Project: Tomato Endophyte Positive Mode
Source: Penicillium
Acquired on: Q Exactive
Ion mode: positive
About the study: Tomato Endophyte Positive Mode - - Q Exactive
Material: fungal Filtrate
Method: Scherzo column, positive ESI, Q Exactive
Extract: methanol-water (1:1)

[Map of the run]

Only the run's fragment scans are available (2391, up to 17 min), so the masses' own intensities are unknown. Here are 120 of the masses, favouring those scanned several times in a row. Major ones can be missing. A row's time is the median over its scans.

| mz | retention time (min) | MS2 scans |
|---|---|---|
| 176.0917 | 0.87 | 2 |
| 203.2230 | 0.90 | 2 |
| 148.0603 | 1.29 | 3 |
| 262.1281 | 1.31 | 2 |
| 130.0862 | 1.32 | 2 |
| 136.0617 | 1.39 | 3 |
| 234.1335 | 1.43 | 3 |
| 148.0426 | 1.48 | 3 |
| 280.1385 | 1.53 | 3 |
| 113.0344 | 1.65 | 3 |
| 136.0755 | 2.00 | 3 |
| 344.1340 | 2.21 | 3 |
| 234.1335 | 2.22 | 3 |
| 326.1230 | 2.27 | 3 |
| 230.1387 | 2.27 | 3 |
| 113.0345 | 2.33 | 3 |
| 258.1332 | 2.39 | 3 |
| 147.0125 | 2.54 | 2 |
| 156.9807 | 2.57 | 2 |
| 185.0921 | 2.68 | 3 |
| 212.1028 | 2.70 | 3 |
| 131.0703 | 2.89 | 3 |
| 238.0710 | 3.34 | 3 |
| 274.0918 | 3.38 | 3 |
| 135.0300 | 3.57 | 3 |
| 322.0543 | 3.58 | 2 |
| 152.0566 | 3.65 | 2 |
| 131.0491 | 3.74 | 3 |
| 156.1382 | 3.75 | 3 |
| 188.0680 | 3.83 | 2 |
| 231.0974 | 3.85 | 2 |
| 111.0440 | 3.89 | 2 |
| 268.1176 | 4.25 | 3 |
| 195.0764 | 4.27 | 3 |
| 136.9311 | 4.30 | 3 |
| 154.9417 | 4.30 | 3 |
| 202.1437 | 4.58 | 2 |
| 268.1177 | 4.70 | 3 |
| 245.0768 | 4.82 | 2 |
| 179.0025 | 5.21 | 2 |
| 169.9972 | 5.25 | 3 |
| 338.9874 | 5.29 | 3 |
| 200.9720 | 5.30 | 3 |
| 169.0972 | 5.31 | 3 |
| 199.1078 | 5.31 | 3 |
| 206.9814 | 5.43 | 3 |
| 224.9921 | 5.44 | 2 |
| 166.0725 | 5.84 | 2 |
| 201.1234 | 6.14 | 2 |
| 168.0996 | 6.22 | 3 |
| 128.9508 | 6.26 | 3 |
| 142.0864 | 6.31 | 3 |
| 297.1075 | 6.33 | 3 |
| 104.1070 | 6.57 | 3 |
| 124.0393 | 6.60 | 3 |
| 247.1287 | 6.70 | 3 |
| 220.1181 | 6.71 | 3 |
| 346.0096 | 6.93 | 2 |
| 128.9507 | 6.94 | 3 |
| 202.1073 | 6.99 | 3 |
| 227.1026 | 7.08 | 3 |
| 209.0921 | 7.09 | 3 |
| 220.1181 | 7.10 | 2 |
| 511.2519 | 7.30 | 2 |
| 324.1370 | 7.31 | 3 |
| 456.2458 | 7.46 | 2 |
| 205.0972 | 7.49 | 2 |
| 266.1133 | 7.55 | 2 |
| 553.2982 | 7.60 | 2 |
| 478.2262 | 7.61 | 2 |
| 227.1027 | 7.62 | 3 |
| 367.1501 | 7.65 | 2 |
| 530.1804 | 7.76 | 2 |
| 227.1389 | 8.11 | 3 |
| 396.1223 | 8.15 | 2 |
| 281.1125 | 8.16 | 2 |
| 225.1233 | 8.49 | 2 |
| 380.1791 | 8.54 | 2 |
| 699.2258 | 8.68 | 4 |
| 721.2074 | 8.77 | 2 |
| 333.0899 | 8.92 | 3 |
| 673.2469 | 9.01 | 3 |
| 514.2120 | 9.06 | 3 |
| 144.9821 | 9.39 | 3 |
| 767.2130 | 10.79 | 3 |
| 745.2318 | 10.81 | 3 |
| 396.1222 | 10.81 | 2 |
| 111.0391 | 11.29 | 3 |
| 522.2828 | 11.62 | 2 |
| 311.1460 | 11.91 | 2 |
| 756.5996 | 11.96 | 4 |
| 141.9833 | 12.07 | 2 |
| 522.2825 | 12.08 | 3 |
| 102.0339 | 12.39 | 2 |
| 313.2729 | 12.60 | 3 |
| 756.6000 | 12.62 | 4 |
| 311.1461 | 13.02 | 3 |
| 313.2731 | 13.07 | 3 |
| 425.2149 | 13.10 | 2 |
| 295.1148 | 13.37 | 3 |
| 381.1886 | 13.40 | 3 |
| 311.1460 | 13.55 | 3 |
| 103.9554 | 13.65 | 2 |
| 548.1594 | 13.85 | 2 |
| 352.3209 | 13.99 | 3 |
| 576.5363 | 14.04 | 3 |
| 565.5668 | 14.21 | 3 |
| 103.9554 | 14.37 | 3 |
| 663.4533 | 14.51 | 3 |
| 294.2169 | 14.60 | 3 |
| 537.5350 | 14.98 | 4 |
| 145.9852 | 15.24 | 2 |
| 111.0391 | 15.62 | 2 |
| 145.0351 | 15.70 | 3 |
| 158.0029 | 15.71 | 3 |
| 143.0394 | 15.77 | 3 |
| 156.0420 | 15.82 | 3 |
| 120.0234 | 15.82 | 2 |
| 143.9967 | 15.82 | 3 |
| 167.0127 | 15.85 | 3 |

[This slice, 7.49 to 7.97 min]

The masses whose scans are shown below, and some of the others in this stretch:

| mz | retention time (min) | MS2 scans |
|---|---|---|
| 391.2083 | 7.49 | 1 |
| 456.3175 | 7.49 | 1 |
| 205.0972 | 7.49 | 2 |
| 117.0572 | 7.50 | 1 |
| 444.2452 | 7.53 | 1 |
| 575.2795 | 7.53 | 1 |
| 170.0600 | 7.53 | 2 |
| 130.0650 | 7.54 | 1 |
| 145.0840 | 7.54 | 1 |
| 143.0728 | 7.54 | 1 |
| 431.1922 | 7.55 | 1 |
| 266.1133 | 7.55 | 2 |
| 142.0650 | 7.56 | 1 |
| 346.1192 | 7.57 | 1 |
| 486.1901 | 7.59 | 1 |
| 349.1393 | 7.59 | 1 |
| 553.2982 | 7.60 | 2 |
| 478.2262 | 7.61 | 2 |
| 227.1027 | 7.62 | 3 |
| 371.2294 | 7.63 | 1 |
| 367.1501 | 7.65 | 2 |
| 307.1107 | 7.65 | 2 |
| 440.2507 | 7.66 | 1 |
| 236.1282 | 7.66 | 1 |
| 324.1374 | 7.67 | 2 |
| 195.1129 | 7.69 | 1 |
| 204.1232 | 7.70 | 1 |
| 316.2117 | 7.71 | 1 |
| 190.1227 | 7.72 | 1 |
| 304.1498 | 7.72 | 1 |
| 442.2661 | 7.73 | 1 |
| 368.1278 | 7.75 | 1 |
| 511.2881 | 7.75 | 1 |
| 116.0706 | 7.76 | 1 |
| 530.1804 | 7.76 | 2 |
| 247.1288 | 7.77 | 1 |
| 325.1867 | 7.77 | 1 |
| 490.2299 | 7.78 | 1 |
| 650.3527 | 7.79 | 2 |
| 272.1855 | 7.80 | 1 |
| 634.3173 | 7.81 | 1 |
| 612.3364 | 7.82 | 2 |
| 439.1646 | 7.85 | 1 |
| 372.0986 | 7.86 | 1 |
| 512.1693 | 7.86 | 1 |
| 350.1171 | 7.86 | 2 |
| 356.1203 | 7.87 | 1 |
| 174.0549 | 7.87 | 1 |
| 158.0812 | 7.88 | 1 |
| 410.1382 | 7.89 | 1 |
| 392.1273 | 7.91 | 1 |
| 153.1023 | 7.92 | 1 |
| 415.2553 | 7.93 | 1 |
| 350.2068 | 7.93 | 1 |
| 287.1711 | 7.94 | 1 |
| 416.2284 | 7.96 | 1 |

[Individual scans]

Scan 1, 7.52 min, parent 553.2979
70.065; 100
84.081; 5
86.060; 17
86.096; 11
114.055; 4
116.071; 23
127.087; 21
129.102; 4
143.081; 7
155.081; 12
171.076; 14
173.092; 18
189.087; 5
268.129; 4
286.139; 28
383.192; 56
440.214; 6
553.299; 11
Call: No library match. Formula candidates: C25H41N6O8+, score 0.37. By mass alone: 173.092 C7H13N2O3+, 171.076 C7H11N2O3+, 155.081 C7H11N2O2+, 143.081 C6H11N2O2+, 127.087 C6H11N2O+, 116.071 C5H10NO2+, 86.096 C5H12N+, 86.060 C4H8NO+, 70.065 C4H8N+.

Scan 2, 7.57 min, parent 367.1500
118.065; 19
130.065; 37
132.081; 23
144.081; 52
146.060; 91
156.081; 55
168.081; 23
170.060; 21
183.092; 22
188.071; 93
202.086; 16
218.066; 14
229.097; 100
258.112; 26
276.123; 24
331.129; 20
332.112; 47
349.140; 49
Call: Formula C17H22N2O7, ion [M+H]+. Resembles 1-beta-D-Glucopyranosyl-L-tryptophan (NC(Cc1cn(C2OC(CO)C(O)C(O)C2O)c2ccccc12)C(=O)O) but not peak for peak; possibly an isomer. Compound class: Nucleoside and nucleotide analogues.
Assigned peaks: 118.065: C8H8N+; 130.065: C9H8N+; 132.081: C9H10N+; 144.081: C10H10N+; 146.060: C9H8NO+; 156.081: C11H10N+; 168.081: C12H10N+; 170.060: C11H8NO+; 183.092: C12H11N2+; 188.071: C11H10NO2+; 202.086: C12H12NO2+; 218.066: C8H12NO6+; 229.097: C13H13N2O2+; 258.112: C15H16NO3+; 276.123: C15H18NO4+ (C2H5NO3 lost); 332.112: C17H18NO6+ (H2O + NH3 lost)

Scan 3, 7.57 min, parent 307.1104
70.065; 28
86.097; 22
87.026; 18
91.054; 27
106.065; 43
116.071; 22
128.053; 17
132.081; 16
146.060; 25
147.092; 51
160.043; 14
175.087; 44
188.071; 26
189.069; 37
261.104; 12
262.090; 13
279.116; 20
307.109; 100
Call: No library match. Formula candidates: C15H19N2O3S+, score 0.90. If right, neutral C15H18N2O3S, [M+H]+. Assuming C15H19N2O3S+: assigned product ions: 279.116 C14H19N2O2S+, 262.090 C14H16NO2S+, 189.069 C7H13N2O2S+, 188.071 C11H10NO2+, 175.087 C10H11N2O+, 160.043 C6H10NO2S+, 147.092 C9H11N2+, 146.060 C9H8NO+, 132.081 C9H10N+, 128.053 C6H10NS+, 116.071 C5H10NO2+, 106.065 C7H8N+, 91.054 C7H7+, 87.026 C4H7S+, 86.097 C5H12N+, 70.065 C4H8N+. Neutral losses: CO to 279.116, CH3NO to 262.090, CH2O2 to 261.104.

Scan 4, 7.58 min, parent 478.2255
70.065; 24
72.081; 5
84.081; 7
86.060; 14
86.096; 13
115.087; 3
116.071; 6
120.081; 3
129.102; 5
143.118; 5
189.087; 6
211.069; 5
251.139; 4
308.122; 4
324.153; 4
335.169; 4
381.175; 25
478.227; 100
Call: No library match. No formula scored well. By mass alone: 143.118 C7H15N2O+, 129.102 C6H13N2O+, 120.081 C8H10N+, 116.071 C5H10NO2+, 115.087 C5H11N2O+, 86.096 C5H12N+, 86.060 C4H8NO+, 84.081 C5H10N+, 72.081 C4H10N+, 70.065 C4H8N+.

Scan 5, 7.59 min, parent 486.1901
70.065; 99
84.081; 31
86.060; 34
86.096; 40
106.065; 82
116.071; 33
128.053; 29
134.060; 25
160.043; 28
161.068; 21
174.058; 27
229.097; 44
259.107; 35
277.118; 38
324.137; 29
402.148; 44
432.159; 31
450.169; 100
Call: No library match. Formula candidates: C21H32N3O8S+, score 0.68. If right, neutral C21H31N3O8S, [M+H]+. Assuming C21H32N3O8S+: assigned ions: 450.169 C21H28N3O6S+, 432.159 C21H26N3O5S+, 402.148 C20H24N3O4S+, 324.137 C15H22N3O3S+, 277.118 C14H17N2O4+, 259.107 C14H15N2O3+, 229.097 C13H13N2O2+, 174.058 C7H12NO2S+, 160.043 C6H10NO2S+, 134.060 C8H8NO+, 128.053 C6H10NS+, 116.071 C5H10NO2+, 106.065 C7H8N+, 86.096 C5H12N+, 86.060 C4H8NO+, 84.081 C5H10N+, 70.065 C4H8N+. Neutral losses: 2 H2O to 450.169, 3 H2O to 432.159, C6H10O5 to 324.137.

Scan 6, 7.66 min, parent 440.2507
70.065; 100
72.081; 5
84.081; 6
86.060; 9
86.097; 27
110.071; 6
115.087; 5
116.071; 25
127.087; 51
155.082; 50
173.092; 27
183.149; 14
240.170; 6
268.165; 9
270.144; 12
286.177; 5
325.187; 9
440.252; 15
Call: Tentatively CC(C)CC(NC(=O)C1CCCN1C(=O)CN)C(=O)NCC(=O)N1CCCC1C(=O)O or a related isomer (C20H33N5O6, [M+H]+). Likely class: Polypeptides.
Assigned peaks: 70.065: C4H8N+; 72.081: C4H10N+; 84.081: C5H10N+; 86.060: C4H8NO+; 86.097: C5H12N+; 110.071: C5H8N3+; 115.087: C5H11N2O+; 116.071: C5H10NO2+; 127.087: C6H11N2O+; 155.082: C7H11N2O2+; 173.092: C7H13N2O3+; 183.149: C10H19N2O+; 240.170: C12H22N3O2+; 268.165: C13H22N3O3+; 270.144: C12H20N3O4+; 286.177: C13H24N3O4+; 325.187: C15H25N4O4+; 440.252: C20H34N5O6+ precursor

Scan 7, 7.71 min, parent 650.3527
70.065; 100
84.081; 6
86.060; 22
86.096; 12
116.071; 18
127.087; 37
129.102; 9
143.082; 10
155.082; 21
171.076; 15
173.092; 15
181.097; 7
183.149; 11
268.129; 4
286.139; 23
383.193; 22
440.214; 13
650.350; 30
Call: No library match. No formula scored well. By mass alone: 173.092 C7H13N2O3+, 171.076 C7H11N2O3+, 155.082 C7H11N2O2+, 143.082 C6H11N2O2+, 129.102 C6H13N2O+, 127.087 C6H11N2O+, 116.071 C5H10NO2+, 86.096 C5H12N+, 86.060 C4H8NO+, 84.081 C5H10N+, 70.065 C4H8N+.

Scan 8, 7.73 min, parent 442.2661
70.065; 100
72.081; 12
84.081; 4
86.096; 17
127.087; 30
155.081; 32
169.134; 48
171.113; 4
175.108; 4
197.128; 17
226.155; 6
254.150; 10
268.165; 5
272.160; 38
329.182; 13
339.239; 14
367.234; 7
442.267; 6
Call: Tentatively CCC(C)C(N)C(=O)N1CCCC1C(=O)NCC(=O)NC(C(=O)NCC(=O)O)C(C)C or a related isomer (C20H35N5O6, [M+H]+). Likely class: Polypeptides.
Assigned peaks: 70.065: C4H8N+; 72.081: C4H10N+; 86.096: C5H12N+; 127.087: C6H11N2O+; 155.081: C7H11N2O2+; 169.134: C9H17N2O+; 175.108: C7H15N2O3+; 197.128: C10H17N2O2+; 226.155: C11H20N3O2+; 254.150: C12H20N3O3+; 268.165: C13H22N3O3+; 272.160: C12H22N3O4+; 329.182: C14H25N4O5+; 339.239: C17H31N4O3+; 367.234: C18H31N4O4+ (C2H5NO2 lost); 442.267: C20H36N5O6+ precursor

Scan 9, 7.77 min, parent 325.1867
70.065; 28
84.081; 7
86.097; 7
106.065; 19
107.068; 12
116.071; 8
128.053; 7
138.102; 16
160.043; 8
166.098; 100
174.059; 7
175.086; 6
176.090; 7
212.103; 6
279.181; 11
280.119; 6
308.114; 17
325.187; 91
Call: Ion formula probably C15H25N4O4+.
Assigned peaks: 70.065: C4H8N+; 84.081: C5H10N+; 86.097: C5H12N+; 106.065: C7H8N+; 116.071: C5H10NO2+; 138.102: C7H12N3+; 166.098: C8H12N3O+; 175.086: C10H11N2O+; 212.103: C9H14N3O3+; 279.181: C14H23N4O2+ (CH2O2 lost); 325.187: C15H25N4O4+ precursor

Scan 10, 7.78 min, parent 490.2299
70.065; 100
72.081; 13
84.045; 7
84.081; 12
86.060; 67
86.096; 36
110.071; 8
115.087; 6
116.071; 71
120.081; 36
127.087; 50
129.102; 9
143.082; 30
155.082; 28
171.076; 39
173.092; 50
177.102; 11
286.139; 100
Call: Tentatively Gly-Phe-Hyp-Gly-Pro, NCC(=O)NC(Cc1ccccc1)C(=O)N1CC(O)CC1C(=O)NCC(=O)N1CCCC1C(=O)O or a related isomer (C23H31N5O7, [M+H]+). Likely class: Carboxylic acids and derivatives.
Assigned peaks: 70.065: C4H8N+; 72.081: C4H10N+; 84.045: C4H6NO+; 84.081: C5H10N+; 86.060: C4H8NO+; 86.096: C5H12N+; 110.071: C5H8N3+; 115.087: C5H11N2O+; 116.071: C5H10NO2+; 120.081: C8H10N+; 127.087: C6H11N2O+; 129.102: C6H13N2O+; 143.082: C6H11N2O2+; 155.082: C7H11N2O2+; 171.076: C7H11N2O3+; 173.092: C7H13N2O3+; 177.102: C10H13N2O+; 286.139: C12H20N3O5+

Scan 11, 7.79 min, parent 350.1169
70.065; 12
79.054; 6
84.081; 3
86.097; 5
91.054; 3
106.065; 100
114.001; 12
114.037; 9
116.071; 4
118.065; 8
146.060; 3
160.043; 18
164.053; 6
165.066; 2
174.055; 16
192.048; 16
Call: Neutral formula C16H19N3O4S ([M+H]+); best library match Ampicillin, SMILES CC1(C)SC2C(N=C(O)C(N)c3ccccc3)C(=O)N2C1C(=O)O. Class: Organoheterocyclic compounds > Lactams.
Assigned peaks: 70.065: C4H8N+; 79.054: C6H7+ (*c1ccccc1); 91.054: C7H7+ benzyl/tropylium; 106.065: C7H8N+ (*C(N)c1ccccc1); 114.001: C4H4NOS+; 114.037: C5H8NS+; 118.065: C8H8N+; 146.060: C9H8NO+; 160.043: C6H10NO2S+; 164.053: C9H10NS+; 165.066: C8H9N2O2+; 174.055: C10H8NO2+; 192.048: C10H10NOS+

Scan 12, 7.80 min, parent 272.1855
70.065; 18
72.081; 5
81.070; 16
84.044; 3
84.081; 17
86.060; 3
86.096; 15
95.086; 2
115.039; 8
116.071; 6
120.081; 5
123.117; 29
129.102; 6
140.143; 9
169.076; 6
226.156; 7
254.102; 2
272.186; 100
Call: Tentatively CC1(C)CC(OC(=O)CCCC(=O)O)CC(C)(C)N1 (C14H25NO4, [M+H]+).
Structure candidates for C14H25NO4 [M+H]+, most likely first: 0.62 CC1(C)CC(OC(=O)CCCC(=O)O)CC(C)(C)N1; 0.04 CC(CC(=O)OC1CC(C)(C)NC(C)(C)C1)C(=O)O; 0.03 COC(=O)CCC(=O)OC1CC(C)(C)NC(C)(C)C1; 0.31 not listed
Assigned peaks: 70.065: C4H8N+; 72.081: C4H10N+; 81.070: C6H9+; 84.044: C4H6NO+; 84.081: C5H10N+; 86.060: C4H8NO+; 86.096: C5H12N+; 95.086: C7H11+; 115.039: C5H7O3+; 116.071: C5H10NO2+; 120.081: C8H10N+; 123.117: C9H15+; 140.143: C9H18N+; 272.186: C14H26NO4+ precursor

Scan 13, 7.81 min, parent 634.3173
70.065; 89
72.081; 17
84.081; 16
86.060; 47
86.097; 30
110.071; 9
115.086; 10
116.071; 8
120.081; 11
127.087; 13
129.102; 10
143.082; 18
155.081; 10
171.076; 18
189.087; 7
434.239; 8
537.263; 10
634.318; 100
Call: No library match. No formula scored well. By mass alone: 171.076 C7H11N2O3+, 155.081 C7H11N2O2+, 143.082 C6H11N2O2+, 129.102 C6H13N2O+, 127.087 C6H11N2O+, 120.081 C8H10N+, 116.071 C5H10NO2+, 115.086 C5H11N2O+, 110.071 C5H8N3+, 86.097 C5H12N+, 86.060 C4H8NO+, 84.081 C5H10N+, 72.081 C4H10N+, 70.065 C4H8N+.

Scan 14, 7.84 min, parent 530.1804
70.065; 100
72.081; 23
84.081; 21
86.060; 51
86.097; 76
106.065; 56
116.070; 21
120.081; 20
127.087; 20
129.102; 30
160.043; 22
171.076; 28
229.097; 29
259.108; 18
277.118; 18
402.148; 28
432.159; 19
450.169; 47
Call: Ion C22H32N3O10S+, likely [M+H]+ of C22H31N3O10S; structure open. This scan alone may not settle the call.
Structure candidates for C22H31N3O10S [M+H]+, most likely first: 0.12 CC1(C)SC(C(NC(=O)C(N)c2ccccc2)C(=O)OC2OC(CO)C(O)C(O)C2O)NC1C(=O)O (in silico); 0.88 not listed
Assigned peaks: 70.065: C4H8N+; 72.081: C4H10N+; 84.081: C5H10N+; 86.060: C4H8NO+; 86.097: C5H12N+; 106.065: C7H8N+; 116.070: C5H10NO2+; 120.081: C8H10N+; 127.087: C6H11N2O+; 129.102: C6H13N2O+; 160.043: C6H10NO2S+; 171.076: C7H11N2O3+; 229.097: C13H13N2O2+; 259.108: C14H15N2O3+; 277.118: C14H17N2O4+; 402.148: C20H24N3O4S+; 432.159: C21H26N3O5S+; 450.169: C21H28N3O6S+ (CH4O4 lost)

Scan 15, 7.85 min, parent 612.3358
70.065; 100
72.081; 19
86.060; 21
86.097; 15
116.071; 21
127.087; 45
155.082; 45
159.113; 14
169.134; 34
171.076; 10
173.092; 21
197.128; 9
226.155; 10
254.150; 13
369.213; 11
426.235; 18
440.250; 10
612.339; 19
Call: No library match. No formula scored well. By mass alone: 173.092 C7H13N2O3+, 171.076 C7H11N2O3+, 169.134 C9H17N2O+, 159.113 C7H15N2O2+, 155.082 C7H11N2O2+, 127.087 C6H11N2O+, 116.071 C5H10NO2+, 86.097 C5H12N+, 86.060 C4H8NO+, 72.081 C4H10N+, 70.065 C4H8N+.

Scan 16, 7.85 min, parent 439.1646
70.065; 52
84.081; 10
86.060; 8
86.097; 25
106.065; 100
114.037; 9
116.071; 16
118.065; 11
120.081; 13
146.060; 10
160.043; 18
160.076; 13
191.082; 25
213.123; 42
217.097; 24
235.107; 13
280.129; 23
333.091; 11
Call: Ion C19H27N4O6S+, likely [M+H]+ of C19H26N4O6S; structure open.
Structure candidates for C19H26N4O6S [M+H]+, most likely first: 0.20 CC(NC(=O)C(NC(=O)C(N)c1ccccc1)C1NC(C(=O)O)C(C)(C)S1)C(=O)O (in silico); 0.80 not listed
Assigned peaks: 70.065: C4H8N+; 84.081: C5H10N+; 86.060: C4H8NO+; 86.097: C5H12N+; 106.065: C7H8N+; 114.037: C5H8NS+; 116.071: C5H10NO2+; 118.065: C8H8N+; 120.081: C8H10N+; 146.060: C9H8NO+; 160.043: C6H10NO2S+; 160.076: C10H10NO+; 191.082: C10H11N2O2+; 213.123: C10H17N2O3+; 217.097: C12H13N2O2+; 235.107: C12H15N2O3+; 280.129: C13H18N3O4+; 333.091: C16H17N2O4S+

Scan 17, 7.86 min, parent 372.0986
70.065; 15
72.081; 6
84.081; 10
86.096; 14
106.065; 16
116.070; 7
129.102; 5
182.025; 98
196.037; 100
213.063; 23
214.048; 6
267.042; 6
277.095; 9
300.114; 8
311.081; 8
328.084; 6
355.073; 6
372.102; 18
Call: Comes out with scan 11, and the two masses fit one molecule, C16H19N3O4S, as [M+H]+ there and [M+Na]+ here. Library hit: Ampicillin; C16H19N3O4S; [M+Na]+; CC1(C)SC2C(N=C(O)C(N)c3ccccc3)C(=O)N2C1C(=O)O. A positional isomer or stereoisomer could give the same spectrum. Class: Organoheterocyclic compounds / Lactams.
Assigned peaks: 106.065: C7H8N+ (*C(N)c1ccccc1); 196.037: C10H7NNaO2+; 213.063: C10H10N2NaO2+; 214.048: C10H9NNaO3+; 267.042: C9H12N2NaO4S+; 277.095: C15H14N2NaO2+ (CH5NO2S lost); 300.114: C14H19N3NaOS+ (C2O3 lost); 311.081: C15H16N2NaO2S+ (CH3NO2 lost); 355.073: C16H16N2NaO4S+ (NH3 lost); 372.102: C16H19N3NaO4S+ precursor

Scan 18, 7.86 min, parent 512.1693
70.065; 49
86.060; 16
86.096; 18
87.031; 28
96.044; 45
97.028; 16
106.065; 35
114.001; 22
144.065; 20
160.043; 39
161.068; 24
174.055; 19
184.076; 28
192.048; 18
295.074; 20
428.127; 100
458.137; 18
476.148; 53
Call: Ion C22H30N3O9S+, likely [M+H]+ of C22H29N3O9S; structure open. Likely class: Peptidomimetics.
Structure candidates for C22H29N3O9S [M+H]+, most likely first: 0.11 CC1(C)SC2C(NC(=O)C(NCC(=O)C(O)C(O)C(O)CO)c3ccccc3)C(=O)N2C1C(=O)O (in silico); 0.06 CC1(C)SC2C(NC(=O)C(NC(C=O)C(O)C(O)C(O)CO)c3ccccc3)C(=O)N2C1C(=O)O (in silico); 0.83 not listed
Assigned peaks: 70.065: C4H8N+; 86.060: C4H8NO+; 86.096: C5H12N+; 96.044: C5H6NO+; 97.028: C5H5O2+; 106.065: C7H8N+; 114.001: C4H4NOS+; 144.065: C6H10NO3+; 160.043: C6H10NO2S+; 174.055: C10H8NO2+; 192.048: C10H10NOS+; 295.074: C13H15N2O4S+; 428.127: C21H22N3O5S+; 458.137: C22H24N3O6S+ (3 H2O lost); 476.148: C22H26N3O7S+ (2 H2O lost)

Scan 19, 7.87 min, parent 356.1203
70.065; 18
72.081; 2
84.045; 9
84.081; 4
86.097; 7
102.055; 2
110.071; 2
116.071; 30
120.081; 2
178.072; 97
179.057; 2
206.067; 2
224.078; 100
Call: Ion C13H18N5O7+, likely [M+H]+ of C13H17N5O7; structure open. Likely class: Purine nucleosides.
Structure candidates for C13H17N5O7 [M+H]+, most likely first: 0.39 CC(Nc1nc(O)c2ncn(C3OC(CO)C(O)C3O)c2n1)C(=O)O; 0.04 CC(C(=O)O)C12N=CN(C3OC(CO)C(O)C3O)C1=NC(=N)NC2=O; 0.57 not listed
Assigned peaks: 70.065: C4H8N+; 84.045: C4H6NO+; 84.081: C5H10N+; 86.097: C5H12N+; 116.071: C5H10NO2+; 178.072: C7H8N5O+; 224.078: C8H10N5O3+

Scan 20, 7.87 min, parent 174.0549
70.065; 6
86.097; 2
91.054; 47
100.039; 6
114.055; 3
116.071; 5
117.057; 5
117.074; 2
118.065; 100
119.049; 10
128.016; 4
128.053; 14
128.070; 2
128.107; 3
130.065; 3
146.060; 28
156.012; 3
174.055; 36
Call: Composition C10H8NO2+; not identified further.
Assigned peaks: 91.054: C7H7+ (C3HNO2 lost); 118.065: C8H8N+ (C2O2 lost); 119.049: C8H7O+ (C2HNO lost); 146.060: C9H8NO+ (CO lost); 174.055: C10H8NO2+ precursor

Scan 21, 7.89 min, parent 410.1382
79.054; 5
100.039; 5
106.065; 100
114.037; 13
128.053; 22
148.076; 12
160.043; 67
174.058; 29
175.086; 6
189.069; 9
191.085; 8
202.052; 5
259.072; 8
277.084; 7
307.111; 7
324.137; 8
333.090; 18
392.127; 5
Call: Ion C18H24N3O6S+, likely [M+H]+ of C18H23N3O6S; structure open. Likely class: Carboxylic acids and derivatives.
Structure candidates for C18H23N3O6S [M+H]+, most likely first: 0.07 CC(=O)N1C(C(NC(=O)C(N)c2ccccc2)C(=O)O)SC(C)(C)C1C(=O)O (in silico); 0.04 CC(=O)NC(C(=O)NC(C(=O)O)C1NC(C(=O)O)C(C)(C)S1)c1ccccc1 (in silico); 0.89 not listed
Assigned peaks: 79.054: C6H7+; 100.039: C4H6NO2+; 106.065: C7H8N+; 114.037: C5H8NS+; 128.053: C6H10NS+; 148.076: C9H10NO+; 160.043: C6H10NO2S+; 174.058: C7H12NO2S+; 175.086: C10H11N2O+; 259.072: C13H11N2O4+; 307.111: C15H19N2O3S+; 324.137: C15H22N3O3S+ (C3H2O3 lost); 333.090: C16H17N2O4S+ (C2H7NO2 lost); 392.127: C18H22N3O5S+ (H2O lost)

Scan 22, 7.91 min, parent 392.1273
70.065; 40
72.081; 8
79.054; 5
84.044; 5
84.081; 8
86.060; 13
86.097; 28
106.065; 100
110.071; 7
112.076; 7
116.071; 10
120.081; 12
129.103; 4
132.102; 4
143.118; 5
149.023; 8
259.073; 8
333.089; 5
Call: Appears at about the same time as scan 21, and the two masses fit one molecule, C18H23N3O6S, as [M+H]+ there and [M+H-H2O]+ here. That would make the ion C18H22N3O5S+.
Assigned peaks: 70.065: C4H8N+; 72.081: C4H10N+; 79.054: C6H7+; 84.044: C4H6NO+; 84.081: C5H10N+; 86.060: C4H8NO+; 86.097: C5H12N+; 106.065: C7H8N+; 110.071: C5H8N3+; 112.076: C6H10NO+; 116.071: C5H10NO2+; 120.081: C8H10N+; 132.102: C6H14NO2+; 143.118: C7H15N2O+; 149.023: C8H5O3+; 333.089: C16H17N2O4S+ (C2H5NO lost)

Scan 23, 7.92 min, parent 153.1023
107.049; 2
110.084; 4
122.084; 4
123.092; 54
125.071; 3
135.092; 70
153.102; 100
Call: Ion C8H13N2O+, likely [M+H]+ of C8H12N2O; structure open.
Assigned peaks: 123.092: C7H11N2+ (CH2O lost); 135.092: C8H11N2+ (H2O lost); 153.102: C8H13N2O+ precursor

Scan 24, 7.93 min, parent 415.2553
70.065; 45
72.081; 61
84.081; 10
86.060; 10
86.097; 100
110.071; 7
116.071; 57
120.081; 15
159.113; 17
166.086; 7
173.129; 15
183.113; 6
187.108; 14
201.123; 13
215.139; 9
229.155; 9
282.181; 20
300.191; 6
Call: Ion C19H35N4O6+, likely [M+H]+ of C19H34N4O6; structure open. Likely class: Polypeptides.
Structure candidates for C19H34N4O6 [M+H]+, most likely first: 0.16 CCC(C)C(N)C(=O)NC(CO)C(=O)NC(C(=O)N1CCCC1C(=O)O)C(C)C (in silico); 0.84 not listed
Assigned peaks: 70.065: C4H8N+; 72.081: C4H10N+; 84.081: C5H10N+; 86.060: C4H8NO+; 86.097: C5H12N+; 110.071: C5H8N3+; 116.071: C5H10NO2+; 120.081: C8H10N+; 159.113: C7H15N2O2+; 166.086: C9H12NO2+; 173.129: C8H17N2O2+; 183.113: C9H15N2O2+; 187.108: C8H15N2O3+; 201.123: C9H17N2O3+; 215.139: C10H19N2O3+; 229.155: C11H21N2O3+; 282.181: C14H24N3O3+; 300.191: C14H26N3O4+

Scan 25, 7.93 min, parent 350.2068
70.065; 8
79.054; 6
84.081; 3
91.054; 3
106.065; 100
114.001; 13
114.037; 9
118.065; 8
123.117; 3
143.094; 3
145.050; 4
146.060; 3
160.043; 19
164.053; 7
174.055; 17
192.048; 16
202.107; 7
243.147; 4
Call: Ion C18H28N3O4+, likely [M+H]+ of C18H27N3O4; structure open. This scan alone may not settle the call.
Structure candidates for C18H27N3O4 [M+H]+, most likely first: 0.05 Phe-Ile-Ala, CCC(C)C(NC(=O)C(N)Cc1ccccc1)C(=O)NC(C)C(=O)O; 0.05 Leu-Phe-Ala, CC(C)CC(N)C(=O)NC(Cc1ccccc1)C(=O)NC(C)C(=O)O; 0.03 Ile-Phe-Ala, CCC(C)C(N)C(=O)NC(Cc1ccccc1)C(=O)NC(C)C(=O)O; 0.87 not listed
Assigned peaks: 70.065: C4H8N+; 79.054: C6H7+; 106.065: C7H8N+; 118.065: C8H8N+; 174.055: C10H8NO2+; 202.107: C9H16NO4+

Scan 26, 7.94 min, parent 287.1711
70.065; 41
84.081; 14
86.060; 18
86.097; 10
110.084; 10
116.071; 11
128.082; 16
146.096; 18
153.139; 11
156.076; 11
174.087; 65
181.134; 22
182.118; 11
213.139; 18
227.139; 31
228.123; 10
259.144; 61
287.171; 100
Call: Ion C12H23N4O4+, likely [M+H]+ of C12H22N4O4; structure open. Likely class: Carboxylic acids and derivatives. This scan alone may not settle the call.
Assigned peaks: 70.065: C4H8N+; 84.081: C5H10N+; 86.060: C4H8NO+; 86.097: C5H12N+; 116.071: C5H10NO2+; 128.082: C5H10N3O+; 146.096: C10H12N+; 153.139: C9H17N2+; 156.076: C6H10N3O2+; 174.087: C6H12N3O3+; 181.134: C10H17N2O+; 182.118: C10H16NO2+; 227.139: C11H19N2O3+ (CH4N2O lost); 228.123: C11H18NO4+ (CH5N3 lost); 287.171: C12H23N4O4+ precursor

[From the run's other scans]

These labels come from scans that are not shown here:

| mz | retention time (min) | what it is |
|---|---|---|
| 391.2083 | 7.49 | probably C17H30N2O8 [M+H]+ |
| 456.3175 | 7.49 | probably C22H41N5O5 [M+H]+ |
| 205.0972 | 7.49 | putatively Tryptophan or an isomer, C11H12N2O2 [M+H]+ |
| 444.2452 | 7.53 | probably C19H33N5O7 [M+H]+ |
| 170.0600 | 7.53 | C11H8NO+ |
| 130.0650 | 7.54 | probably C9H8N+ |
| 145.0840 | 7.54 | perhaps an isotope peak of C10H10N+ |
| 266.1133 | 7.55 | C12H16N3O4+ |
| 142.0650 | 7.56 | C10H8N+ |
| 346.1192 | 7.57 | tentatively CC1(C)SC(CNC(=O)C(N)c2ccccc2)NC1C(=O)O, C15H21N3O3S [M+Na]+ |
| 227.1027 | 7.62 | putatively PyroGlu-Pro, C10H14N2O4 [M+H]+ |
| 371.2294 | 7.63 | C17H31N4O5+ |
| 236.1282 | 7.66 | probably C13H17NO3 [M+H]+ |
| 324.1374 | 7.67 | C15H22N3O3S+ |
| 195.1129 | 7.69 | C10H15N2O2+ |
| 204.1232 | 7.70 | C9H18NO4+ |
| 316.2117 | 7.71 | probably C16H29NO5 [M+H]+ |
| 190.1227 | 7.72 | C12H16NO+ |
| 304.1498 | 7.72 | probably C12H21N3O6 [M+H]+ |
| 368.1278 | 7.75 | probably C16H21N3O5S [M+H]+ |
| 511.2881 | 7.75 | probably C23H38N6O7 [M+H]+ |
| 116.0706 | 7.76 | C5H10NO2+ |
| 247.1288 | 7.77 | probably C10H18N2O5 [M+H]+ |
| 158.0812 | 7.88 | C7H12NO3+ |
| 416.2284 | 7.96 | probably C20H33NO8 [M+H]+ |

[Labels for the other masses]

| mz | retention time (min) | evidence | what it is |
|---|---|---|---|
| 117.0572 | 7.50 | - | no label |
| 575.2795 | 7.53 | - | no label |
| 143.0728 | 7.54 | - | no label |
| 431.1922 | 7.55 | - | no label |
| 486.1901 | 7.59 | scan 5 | no label |
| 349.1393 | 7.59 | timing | probably [M+H-H2O]+ of the molecule that gives 367.1501 (tentatively 1-beta-D-Glucopyranosyl-L-tryptophan or an isomer) |
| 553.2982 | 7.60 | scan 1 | no label |
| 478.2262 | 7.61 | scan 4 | no label |
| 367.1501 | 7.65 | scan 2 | tentatively 1-beta-D-Glucopyranosyl-L-tryptophan or an isomer, C17H22N2O7 [M+H]+ |
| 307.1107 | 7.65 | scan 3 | no label |
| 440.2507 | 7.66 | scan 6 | tentatively CC(C)CC(NC(=O)C1CCCN1C(=O)CN)C(=O)NCC(=O)N1CCCC1C(=O)O or an isomer, C20H33N5O6 [M+H]+ |
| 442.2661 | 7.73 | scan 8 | tentatively CCC(C)C(N)C(=O)N1CCCC1C(=O)NCC(=O)NC(C(=O)NCC(=O)O)C(C)C or an isomer, C20H35N5O6 [M+H]+ |
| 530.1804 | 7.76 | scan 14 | probably C22H31N3O10S [M+H]+ |
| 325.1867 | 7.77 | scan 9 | tentatively C15H25N4O4+ |
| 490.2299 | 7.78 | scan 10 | tentatively Gly-Phe-Hyp-Gly-Pro or an isomer, C23H31N5O7 [M+H]+ |
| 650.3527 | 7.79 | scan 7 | no label |
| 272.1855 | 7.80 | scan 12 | tentatively CC1(C)CC(OC(=O)CCCC(=O)O)CC(C)(C)N1, C14H25NO4 [M+H]+ |
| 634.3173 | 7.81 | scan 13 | no label |
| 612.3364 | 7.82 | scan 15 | no label |
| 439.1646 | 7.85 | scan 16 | probably C19H26N4O6S [M+H]+ |
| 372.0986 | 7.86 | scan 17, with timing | probably [M+Na]+ of the molecule that gives 350.1171 (putatively Ampicillin) |
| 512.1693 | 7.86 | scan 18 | probably C22H29N3O9S [M+H]+ |
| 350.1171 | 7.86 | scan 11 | putatively Ampicillin, C16H19N3O4S [M+H]+ |
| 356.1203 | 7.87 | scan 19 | probably C13H17N5O7 [M+H]+ |
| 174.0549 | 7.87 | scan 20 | C10H8NO2+ |
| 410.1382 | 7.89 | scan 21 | probably C18H23N3O6S [M+H]+ |
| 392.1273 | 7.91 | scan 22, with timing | probably [M+H-H2O]+ of the molecule that gives 410.1382 (C18H23N3O6S) |
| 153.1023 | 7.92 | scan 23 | probably C8H12N2O [M+H]+ |
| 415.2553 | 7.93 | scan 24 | probably C19H34N4O6 [M+H]+ |
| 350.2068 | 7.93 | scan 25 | probably C18H27N3O4 [M+H]+ |
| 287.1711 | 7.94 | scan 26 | probably C12H22N4O4 [M+H]+ |

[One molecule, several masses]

- At 7.65 min, 2 masses probably come from one molecule, tentatively 1-beta-D-Glucopyranosyl-L-tryptophan or an isomer (C17H22N2O7): 367.1501 [M+H]+ and 349.1393 [M+H-H2O]+.
- At 7.86 min, 2 masses probably come from one molecule, putatively Ampicillin (C16H19N3O4S): 350.1171 [M+H]+ and 372.0986 [M+Na]+.
- At 7.89 min, 2 masses probably come from one molecule, C18H23N3O6S: 410.1382 [M+H]+ and 392.1273 [M+H-H2O]+.